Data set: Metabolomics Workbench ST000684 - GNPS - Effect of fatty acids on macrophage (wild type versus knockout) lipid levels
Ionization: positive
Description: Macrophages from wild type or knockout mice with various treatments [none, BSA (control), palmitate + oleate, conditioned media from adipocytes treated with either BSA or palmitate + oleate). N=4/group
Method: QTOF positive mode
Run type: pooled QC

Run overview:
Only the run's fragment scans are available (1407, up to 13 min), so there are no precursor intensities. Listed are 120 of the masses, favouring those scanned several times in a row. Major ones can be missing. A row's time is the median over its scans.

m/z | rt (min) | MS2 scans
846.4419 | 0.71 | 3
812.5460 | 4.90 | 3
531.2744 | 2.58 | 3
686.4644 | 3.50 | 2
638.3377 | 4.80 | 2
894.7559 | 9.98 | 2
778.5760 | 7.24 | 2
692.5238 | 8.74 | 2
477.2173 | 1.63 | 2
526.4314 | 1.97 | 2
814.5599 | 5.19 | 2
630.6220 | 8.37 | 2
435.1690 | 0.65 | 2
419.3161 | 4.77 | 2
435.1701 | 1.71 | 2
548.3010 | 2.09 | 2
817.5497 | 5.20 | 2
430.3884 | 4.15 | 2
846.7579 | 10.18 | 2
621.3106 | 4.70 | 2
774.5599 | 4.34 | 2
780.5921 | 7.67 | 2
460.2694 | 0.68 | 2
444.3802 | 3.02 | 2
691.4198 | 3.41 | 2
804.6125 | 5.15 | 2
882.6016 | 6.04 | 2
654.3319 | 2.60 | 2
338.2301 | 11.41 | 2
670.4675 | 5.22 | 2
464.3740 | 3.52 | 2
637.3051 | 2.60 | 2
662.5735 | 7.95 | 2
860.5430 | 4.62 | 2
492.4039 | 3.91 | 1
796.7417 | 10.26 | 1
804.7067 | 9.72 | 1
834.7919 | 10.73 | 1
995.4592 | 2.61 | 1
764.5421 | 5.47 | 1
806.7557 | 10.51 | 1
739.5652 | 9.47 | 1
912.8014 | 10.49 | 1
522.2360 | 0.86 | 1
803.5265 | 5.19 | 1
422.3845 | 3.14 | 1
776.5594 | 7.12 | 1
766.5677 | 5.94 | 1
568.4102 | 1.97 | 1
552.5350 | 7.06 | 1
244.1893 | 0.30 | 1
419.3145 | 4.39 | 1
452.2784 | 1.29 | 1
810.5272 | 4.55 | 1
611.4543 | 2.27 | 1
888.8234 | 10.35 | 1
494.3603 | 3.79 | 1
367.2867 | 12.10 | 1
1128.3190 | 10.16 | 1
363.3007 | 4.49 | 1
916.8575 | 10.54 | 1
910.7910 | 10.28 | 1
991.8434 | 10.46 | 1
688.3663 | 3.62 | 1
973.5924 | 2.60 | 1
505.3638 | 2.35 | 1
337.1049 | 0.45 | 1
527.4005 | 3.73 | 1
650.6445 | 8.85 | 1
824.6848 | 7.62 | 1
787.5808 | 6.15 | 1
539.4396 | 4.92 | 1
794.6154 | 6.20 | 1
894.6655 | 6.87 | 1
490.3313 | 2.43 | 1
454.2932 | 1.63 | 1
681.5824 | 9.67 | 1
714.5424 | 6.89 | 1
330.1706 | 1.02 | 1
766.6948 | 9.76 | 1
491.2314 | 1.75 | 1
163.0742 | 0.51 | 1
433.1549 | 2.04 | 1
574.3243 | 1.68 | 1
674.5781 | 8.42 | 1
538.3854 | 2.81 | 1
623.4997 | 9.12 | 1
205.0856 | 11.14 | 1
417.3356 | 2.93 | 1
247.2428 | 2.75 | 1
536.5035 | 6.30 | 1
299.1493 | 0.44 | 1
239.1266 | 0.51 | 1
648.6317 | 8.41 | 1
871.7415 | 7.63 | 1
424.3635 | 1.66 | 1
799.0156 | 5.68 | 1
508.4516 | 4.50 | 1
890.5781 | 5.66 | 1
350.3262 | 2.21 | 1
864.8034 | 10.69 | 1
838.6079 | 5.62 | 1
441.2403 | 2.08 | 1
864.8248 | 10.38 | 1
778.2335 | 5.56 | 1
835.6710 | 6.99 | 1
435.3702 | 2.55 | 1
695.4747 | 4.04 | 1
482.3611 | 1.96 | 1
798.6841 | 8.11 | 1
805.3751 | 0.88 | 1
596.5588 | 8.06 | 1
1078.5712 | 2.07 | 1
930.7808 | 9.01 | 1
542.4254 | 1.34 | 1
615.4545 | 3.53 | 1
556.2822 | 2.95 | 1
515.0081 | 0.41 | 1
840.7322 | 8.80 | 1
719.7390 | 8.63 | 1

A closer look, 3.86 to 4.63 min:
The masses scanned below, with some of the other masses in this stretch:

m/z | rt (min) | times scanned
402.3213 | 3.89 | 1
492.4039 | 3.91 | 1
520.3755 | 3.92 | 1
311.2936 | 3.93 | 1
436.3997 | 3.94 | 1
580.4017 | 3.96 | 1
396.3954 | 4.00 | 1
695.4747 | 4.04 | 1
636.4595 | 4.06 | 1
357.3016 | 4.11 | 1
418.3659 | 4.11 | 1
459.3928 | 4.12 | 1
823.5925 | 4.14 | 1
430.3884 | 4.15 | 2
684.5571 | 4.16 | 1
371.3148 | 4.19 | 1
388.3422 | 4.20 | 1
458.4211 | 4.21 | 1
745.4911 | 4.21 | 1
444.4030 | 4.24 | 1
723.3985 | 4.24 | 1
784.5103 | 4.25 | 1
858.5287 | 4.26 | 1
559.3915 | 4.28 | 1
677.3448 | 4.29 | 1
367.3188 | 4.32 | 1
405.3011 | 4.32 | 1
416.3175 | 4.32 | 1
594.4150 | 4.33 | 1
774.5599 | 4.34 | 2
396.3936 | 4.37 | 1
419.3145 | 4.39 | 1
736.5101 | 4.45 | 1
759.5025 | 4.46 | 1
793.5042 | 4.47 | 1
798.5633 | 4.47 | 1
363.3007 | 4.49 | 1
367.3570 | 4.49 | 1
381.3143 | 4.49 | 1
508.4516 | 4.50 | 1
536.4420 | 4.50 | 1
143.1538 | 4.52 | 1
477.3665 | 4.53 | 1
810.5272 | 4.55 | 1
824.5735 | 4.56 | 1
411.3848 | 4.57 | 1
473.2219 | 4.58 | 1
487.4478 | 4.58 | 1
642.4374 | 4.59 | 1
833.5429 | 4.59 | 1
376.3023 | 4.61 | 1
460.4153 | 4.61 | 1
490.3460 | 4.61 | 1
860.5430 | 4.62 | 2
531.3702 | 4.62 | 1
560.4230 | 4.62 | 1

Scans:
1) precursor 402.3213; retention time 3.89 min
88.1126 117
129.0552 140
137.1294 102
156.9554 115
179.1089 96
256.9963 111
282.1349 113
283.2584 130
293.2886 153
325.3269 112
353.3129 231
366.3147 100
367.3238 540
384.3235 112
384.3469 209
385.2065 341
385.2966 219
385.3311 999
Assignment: Low-mass fragments fit 129.0552 C6H9O3+, 88.1126 C5H14N+.

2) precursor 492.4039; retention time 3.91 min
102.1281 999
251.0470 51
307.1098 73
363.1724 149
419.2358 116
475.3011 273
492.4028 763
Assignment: Candidate ion formulas, none certain: C30H54NO4+ 0.17. Low-mass fragments fit 102.1281 C6H16N+.

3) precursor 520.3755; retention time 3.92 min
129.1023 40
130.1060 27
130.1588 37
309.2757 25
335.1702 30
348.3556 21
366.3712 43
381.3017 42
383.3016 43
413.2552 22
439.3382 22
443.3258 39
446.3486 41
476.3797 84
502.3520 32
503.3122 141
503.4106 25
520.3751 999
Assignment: Tentative composition C27H55NO6P+. This scan alone may not settle the call.

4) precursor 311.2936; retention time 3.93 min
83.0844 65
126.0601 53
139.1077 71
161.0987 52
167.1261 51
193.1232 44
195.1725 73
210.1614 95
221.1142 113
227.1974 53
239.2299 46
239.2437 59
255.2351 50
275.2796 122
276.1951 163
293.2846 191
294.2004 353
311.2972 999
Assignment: No confident match or formula.

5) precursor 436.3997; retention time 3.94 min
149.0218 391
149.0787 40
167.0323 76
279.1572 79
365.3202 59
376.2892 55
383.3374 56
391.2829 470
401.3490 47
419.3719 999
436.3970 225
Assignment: Ion C24H54NO5+, likely [M+NH4]+ of C24H50O5; structure open. Likely class: Organooxygen compounds.
Candidates for C24H50O5 [M+NH4]+, with the chance of each: 0.38 2-[2-[2-(2-hexadecoxyethoxy)ethoxy]ethoxy]ethanol, CCCCCCCCCCCCCCCCOCCOCCOCCOCCO; 0.62 something else
Peaks: 419.3719 C24H51O5+ (loss of NH3); 436.3970 precursor

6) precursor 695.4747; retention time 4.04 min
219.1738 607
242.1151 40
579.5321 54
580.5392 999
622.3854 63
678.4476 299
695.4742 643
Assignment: Tentative composition C40H63N4O6+.

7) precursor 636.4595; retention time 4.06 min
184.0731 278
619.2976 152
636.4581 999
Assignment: Lipid: PC 25:0 (C33H66NO8P, [M+H]+).
Peaks: 184.0731 C5H15NO4P+; 636.4581 precursor

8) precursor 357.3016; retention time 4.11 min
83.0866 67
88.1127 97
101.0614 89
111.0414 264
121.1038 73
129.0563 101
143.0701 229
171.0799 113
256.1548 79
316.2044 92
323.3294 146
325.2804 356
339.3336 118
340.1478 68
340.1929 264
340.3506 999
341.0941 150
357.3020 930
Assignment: Low-mass fragments fit 143.0701 C7H11O3+, 88.1127 C5H14N+.

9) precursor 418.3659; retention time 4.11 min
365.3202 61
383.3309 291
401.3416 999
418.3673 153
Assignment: Tentatively 7-Oxocholesterol, CC(C)CCCC(C)C1CCC2C3C(=O)C=C4CC(O)CCC4(C)C3CCC12C (C27H44O2, [M+NH4]+). Likely class: Steroids and steroid derivatives.
Candidates for C27H44O2 [M+NH4]+, with the chance of each: 0.53 7-Oxocholesterol, CC(C)CCCC(C)C1CCC2C3C(=O)C=C4CC(O)CCC4(C)C3CCC12C; 0.11 CC(C)CCCC(C)C1CCC2C3CC(O)C4=CC(=O)CCC4(C)C3CCC12C; 0.06 CC(C)CCCC(C)C1CCC2C3CCC45OC4C(=O)CCC5(C)C3CCC12C; 0.03 CC(C)CCCC(C)C1CCC2C3CC(O)=C4CC5OC5CC4(C)C3CCC12C; 0.27 something else
Peaks: 365.3202 C27H41+ (loss of 2 H2O + NH3); 383.3309 C27H43O+ (loss of H2O + NH3); 401.3416 C27H45O2+ (loss of NH3); 418.3673 precursor

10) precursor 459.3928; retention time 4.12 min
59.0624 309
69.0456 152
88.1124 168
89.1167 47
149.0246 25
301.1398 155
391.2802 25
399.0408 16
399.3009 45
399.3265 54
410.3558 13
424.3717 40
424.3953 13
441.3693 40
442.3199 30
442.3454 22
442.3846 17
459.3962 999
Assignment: Tentative composition C29H51N2O2+. Another ion of the same compound would help confirm this.

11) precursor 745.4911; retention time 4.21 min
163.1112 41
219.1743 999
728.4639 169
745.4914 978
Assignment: Tentatively CC(C)(C)c1cc(Cn2c(=O)n(Cc3cc(C(C)(C)C)c(O)c(C(C)(C)C)c3)c(=O)n(Cc3cc(C(C)(C)C)c(O)c(C(C)(C)C)c3)c2=O)ccc1O (C44H61N3O6, [M+NH4]+).
Candidates for C44H61N3O6 [M+NH4]+, with the chance of each: 0.67 CC(C)(C)c1cc(Cn2c(=O)n(Cc3cc(C(C)(C)C)c(O)c(C(C)(C)C)c3)c(=O)n(Cc3cc(C(C)(C)C)c(O)c(C(C)(C)C)c3)c2=O)ccc1O; 0.33 something else
Peaks: 163.1112 C11H15O+; 219.1743 C15H23O+; 728.4639 C44H62N3O6+ (loss of NH3); 745.4914 precursor

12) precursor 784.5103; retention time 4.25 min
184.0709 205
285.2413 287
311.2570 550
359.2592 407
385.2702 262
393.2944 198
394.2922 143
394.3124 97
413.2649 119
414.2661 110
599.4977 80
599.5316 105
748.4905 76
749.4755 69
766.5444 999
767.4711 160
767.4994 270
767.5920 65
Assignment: Tentative composition C42H75NO10P+. This scan alone may not settle the call.
Peaks: 285.2413 C17H33O3+; 311.2570 C19H35O3+; 359.2592 C23H35O3+; 385.2702 C18H42O6P+; 413.2649 C19H42O7P+; 748.4905 C42H71NO8P+ (loss of 2 H2O); 749.4755 C42H70O9P+ (loss of H2O + NH3)

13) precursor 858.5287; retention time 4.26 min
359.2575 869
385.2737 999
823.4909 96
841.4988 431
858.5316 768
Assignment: Tentative composition C48H77NO10P+.
Peaks: 359.2575 C23H35O3+; 385.2737 C25H37O3+; 823.4909 C48H72O9P+ (loss of H2O + NH3); 841.4988 C48H74O10P+ (loss of NH3); 858.5316 precursor

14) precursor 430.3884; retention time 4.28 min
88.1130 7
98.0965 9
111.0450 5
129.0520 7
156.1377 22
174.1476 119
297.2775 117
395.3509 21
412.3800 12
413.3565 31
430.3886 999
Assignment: Ion C25H52NO4+, likely [M+H]+ of C25H51NO4; structure open.
Candidates for C25H51NO4 [M+H]+, with the chance of each: 0.17 CCCCCCCCCCCCCCCC(=O)OC(C)CN(CC(C)O)CC(C)O (in silico); 0.83 something else
Peaks: 98.0965 C6H12N+; 156.1377 C9H18NO+; 297.2775 C19H37O2+; 395.3509 C25H47O3+ (loss of H2O + NH3); 412.3800 C25H50NO3+ (loss of H2O); 430.3886 precursor

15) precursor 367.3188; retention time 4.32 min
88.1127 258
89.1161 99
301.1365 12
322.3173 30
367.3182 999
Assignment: The ion is C21H44NaO3+. Another ion of the same compound would help confirm this.

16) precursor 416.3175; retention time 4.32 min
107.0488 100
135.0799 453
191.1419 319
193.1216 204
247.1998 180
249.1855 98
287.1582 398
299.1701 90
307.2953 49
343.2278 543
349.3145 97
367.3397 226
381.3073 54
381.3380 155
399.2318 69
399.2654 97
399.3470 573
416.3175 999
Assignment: Tentative composition C26H42NO3+. This scan alone may not settle the call.

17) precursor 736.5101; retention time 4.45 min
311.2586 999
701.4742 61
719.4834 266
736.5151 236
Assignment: Ion C38H75NO10P+, likely [M+NH4]+ of C38H71O10P; structure open.
Peaks: 311.2586 C19H35O3+; 701.4742 C38H70O9P+ (loss of H2O + NH3); 719.4834 C38H72O10P+ (loss of NH3); 736.5151 precursor

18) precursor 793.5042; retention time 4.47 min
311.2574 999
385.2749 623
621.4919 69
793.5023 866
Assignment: Tentative composition C44H74O10P+.
Peaks: 311.2574 C19H35O3+; 385.2749 C25H37O3+; 793.5023 precursor

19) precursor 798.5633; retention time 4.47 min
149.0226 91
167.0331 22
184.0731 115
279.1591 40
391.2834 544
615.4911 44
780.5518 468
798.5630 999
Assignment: Ion C44H81NO9P+, likely [M+H]+ of C44H80NO9P; structure open. Likely class: Glycerophospholipids.
Peaks: 149.0226 C8H5O3+; 167.0331 C8H7O4+; 184.0731 C5H15NO4P+; 279.1591 C16H23O4+; 391.2834 C24H39O4+; 615.4911 C39H68O3P+; 780.5518 C44H79NO8P+ (loss of H2O); 798.5630 precursor

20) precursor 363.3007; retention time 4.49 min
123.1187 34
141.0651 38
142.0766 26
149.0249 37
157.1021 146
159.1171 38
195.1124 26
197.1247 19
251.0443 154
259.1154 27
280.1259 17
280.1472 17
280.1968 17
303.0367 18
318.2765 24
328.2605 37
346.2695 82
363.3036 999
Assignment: Low-mass fragments fit 159.1171 C12H15+, 141.0651 C6H9N2O2+.

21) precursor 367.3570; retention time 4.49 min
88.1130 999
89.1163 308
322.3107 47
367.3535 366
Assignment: Tentative composition C24H47O2+. Some main peaks are unassigned, so the spectrum may be mixed.

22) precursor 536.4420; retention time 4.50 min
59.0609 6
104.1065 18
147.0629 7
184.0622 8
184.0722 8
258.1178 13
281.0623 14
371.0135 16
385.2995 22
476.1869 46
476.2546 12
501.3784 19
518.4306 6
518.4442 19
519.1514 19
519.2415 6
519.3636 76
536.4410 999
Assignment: Low-mass fragments fit 104.1065 C5H14NO+, 59.0609 C2H7N2+.

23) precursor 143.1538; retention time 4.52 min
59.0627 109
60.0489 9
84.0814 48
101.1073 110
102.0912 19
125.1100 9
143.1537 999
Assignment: Ion C8H19N2+, likely [M+H]+ of C8H18N2; structure open.
Candidates for C8H18N2 [M+H]+, with the chance of each: 0.06 N,N'-di(propan-2-yl)ethene-1,2-diamine, CC(C)NC=CNC(C)C; 0.06 N,N'-di(propan-2-yl)ethanimidamide, CC(=NC(C)C)NC(C)C; 0.88 something else
Peaks: 84.0814 C5H10N+ (loss of C3H9N); 101.1073 C5H13N2+ (loss of C3H6); 143.1537 precursor

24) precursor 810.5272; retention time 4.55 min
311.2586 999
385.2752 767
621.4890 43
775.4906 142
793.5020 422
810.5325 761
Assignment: The ion is C44H77NO10P+. Likely class: Glycerophospholipids.
Peaks: 311.2586 C19H35O3+; 621.4890 C41H65O4+; 775.4906 C44H72O9P+ (loss of H2O + NH3); 793.5020 C44H74O10P+ (loss of NH3); 810.5325 precursor

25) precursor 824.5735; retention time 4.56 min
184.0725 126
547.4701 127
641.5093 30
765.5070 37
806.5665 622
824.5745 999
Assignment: Tentatively the lipid PC 36:2;O (C44H84NO9P, [M+Na]+). Another ion of the same compound would help confirm this.
Peaks: 765.5070 C41H75NaO9P+ (loss of C3H9N); 806.5665 C44H82NNaO8P+ (loss of H2O); 824.5745 precursor

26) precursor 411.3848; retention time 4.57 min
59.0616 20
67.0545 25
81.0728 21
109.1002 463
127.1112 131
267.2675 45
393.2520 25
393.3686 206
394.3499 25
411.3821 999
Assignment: Tentative composition C26H51O3+. This scan alone may not settle the call.
Candidates for C26H50O3 [M+H]+, with the chance of each: 0.11 4-(oxolan-2-yl)butan-2-yl octadecanoate, CCCCCCCCCCCCCCCCCC(=O)OC(C)CCC1CCCO1; 0.03 octyl (Z,12R)-12-hydroxyoctadec-9-enoate, CCCCCCCCOC(=O)CCCCCCCC=CCC(O)CCCCCC; 0.86 something else
Peaks: 67.0545 C5H7+; 109.1002 C8H13+; 127.1112 C8H15O+; 267.2675 C18H35O+; 411.3821 precursor

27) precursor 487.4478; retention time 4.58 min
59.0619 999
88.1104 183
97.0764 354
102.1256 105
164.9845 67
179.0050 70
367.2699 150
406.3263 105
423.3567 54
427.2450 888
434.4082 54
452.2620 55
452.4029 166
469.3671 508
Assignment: Tentative composition C28H59N2O4+. Another ion of the same compound would help confirm this.

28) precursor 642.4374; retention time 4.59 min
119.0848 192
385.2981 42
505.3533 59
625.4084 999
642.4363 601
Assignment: Precursor ion composition C38H60NO7+; no structure assigned.
Peaks: 119.0848 C9H11+; 505.3533 C30H49O6+; 625.4084 C38H57O7+ (loss of NH3); 642.4363 precursor

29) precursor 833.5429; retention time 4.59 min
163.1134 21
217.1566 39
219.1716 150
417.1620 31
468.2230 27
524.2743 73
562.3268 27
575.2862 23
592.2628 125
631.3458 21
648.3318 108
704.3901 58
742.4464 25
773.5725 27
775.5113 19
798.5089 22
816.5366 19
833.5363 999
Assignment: Tentative composition C48H73N4O8+.
Peaks: 217.1566 C13H19N3+•; 219.1716 C13H21N3+•; 417.1620 C33H21+; 524.2743 C29H38N3O6+; 562.3268 C33H44N3O5+; 575.2862 C32H39N4O6+; 592.2628 C32H38N3O8+; 631.3458 C36H47N4O6+; 704.3901 C40H54N3O8+; 742.4464 C46H62O8+•; 816.5366 C48H72N4O7+•; 833.5363 precursor

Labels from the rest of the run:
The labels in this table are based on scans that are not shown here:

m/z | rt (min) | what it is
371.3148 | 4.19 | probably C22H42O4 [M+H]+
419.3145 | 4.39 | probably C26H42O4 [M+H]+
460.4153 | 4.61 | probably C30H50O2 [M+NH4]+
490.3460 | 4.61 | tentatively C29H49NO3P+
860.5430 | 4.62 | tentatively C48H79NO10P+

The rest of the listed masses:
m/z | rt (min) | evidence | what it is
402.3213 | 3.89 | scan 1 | unassigned
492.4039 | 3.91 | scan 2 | unassigned
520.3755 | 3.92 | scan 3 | tentatively C27H55NO6P+
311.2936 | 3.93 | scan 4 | unassigned
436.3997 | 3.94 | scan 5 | probably C24H50O5 [M+NH4]+
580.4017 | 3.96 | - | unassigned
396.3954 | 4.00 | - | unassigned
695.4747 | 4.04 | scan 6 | tentatively C40H63N4O6+
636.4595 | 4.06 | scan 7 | PC 25:0, C33H66NO8P [M+H]+
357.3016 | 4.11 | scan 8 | unassigned
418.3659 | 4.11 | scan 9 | tentatively 7-Oxocholesterol, C27H44O2 [M+NH4]+
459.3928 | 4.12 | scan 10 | tentatively C29H51N2O2+
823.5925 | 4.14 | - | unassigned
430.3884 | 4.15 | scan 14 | probably C25H51NO4 [M+H]+
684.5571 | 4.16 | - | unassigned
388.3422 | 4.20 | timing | probably [M+NH4]+ of the molecule that gives 371.3148 (C22H42O4)
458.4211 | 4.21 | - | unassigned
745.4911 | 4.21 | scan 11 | tentatively CC(C)(C)c1cc(Cn2c(=O)n(Cc3cc(C(C)(C)C)c(O)c(C(C)(C)C)c3)c(=O)n(Cc3cc(C(C)(C)C)c(O)c(C(C)(C)C)c3)c2=O)ccc1O, C44H61N3O6 [M+NH4]+, usually a lab contaminant
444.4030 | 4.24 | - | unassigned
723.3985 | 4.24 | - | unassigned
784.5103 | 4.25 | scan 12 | tentatively C42H75NO10P+
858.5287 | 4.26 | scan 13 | tentatively C48H77NO10P+
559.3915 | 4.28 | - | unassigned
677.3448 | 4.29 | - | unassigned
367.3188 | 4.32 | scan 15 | probably C21H44NaO3+
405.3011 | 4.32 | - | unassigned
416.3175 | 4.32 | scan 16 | tentatively C26H42NO3+
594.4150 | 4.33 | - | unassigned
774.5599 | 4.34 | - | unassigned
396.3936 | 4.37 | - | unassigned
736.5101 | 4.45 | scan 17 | probably C38H71O10P [M+NH4]+
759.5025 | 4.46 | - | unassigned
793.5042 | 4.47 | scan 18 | tentatively C44H74O10P+
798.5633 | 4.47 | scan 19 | probably C44H80NO9P [M+H]+
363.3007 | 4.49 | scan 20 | unassigned
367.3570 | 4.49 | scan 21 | tentatively C24H47O2+ (the spectrum may be mixed)
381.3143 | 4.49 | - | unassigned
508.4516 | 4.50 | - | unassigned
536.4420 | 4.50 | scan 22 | unassigned
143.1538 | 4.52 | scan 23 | probably C8H18N2 [M+H]+
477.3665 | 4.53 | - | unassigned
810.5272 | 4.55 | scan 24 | C44H77NO10P+
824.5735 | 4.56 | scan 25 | tentatively PC 36:2;O, C44H84NO9P [M+Na]+
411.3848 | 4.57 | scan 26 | tentatively C26H51O3+
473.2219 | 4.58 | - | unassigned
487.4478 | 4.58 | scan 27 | tentatively C28H59N2O4+
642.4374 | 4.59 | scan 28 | C38H60NO7+
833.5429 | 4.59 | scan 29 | tentatively C48H73N4O8+
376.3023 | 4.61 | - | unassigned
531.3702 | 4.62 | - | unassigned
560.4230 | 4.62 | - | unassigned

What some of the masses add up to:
- At 4.19 min, 2 masses probably come from one molecule, C22H42O4: 371.3148 [M+H]+ and 388.3422 [M+NH4]+.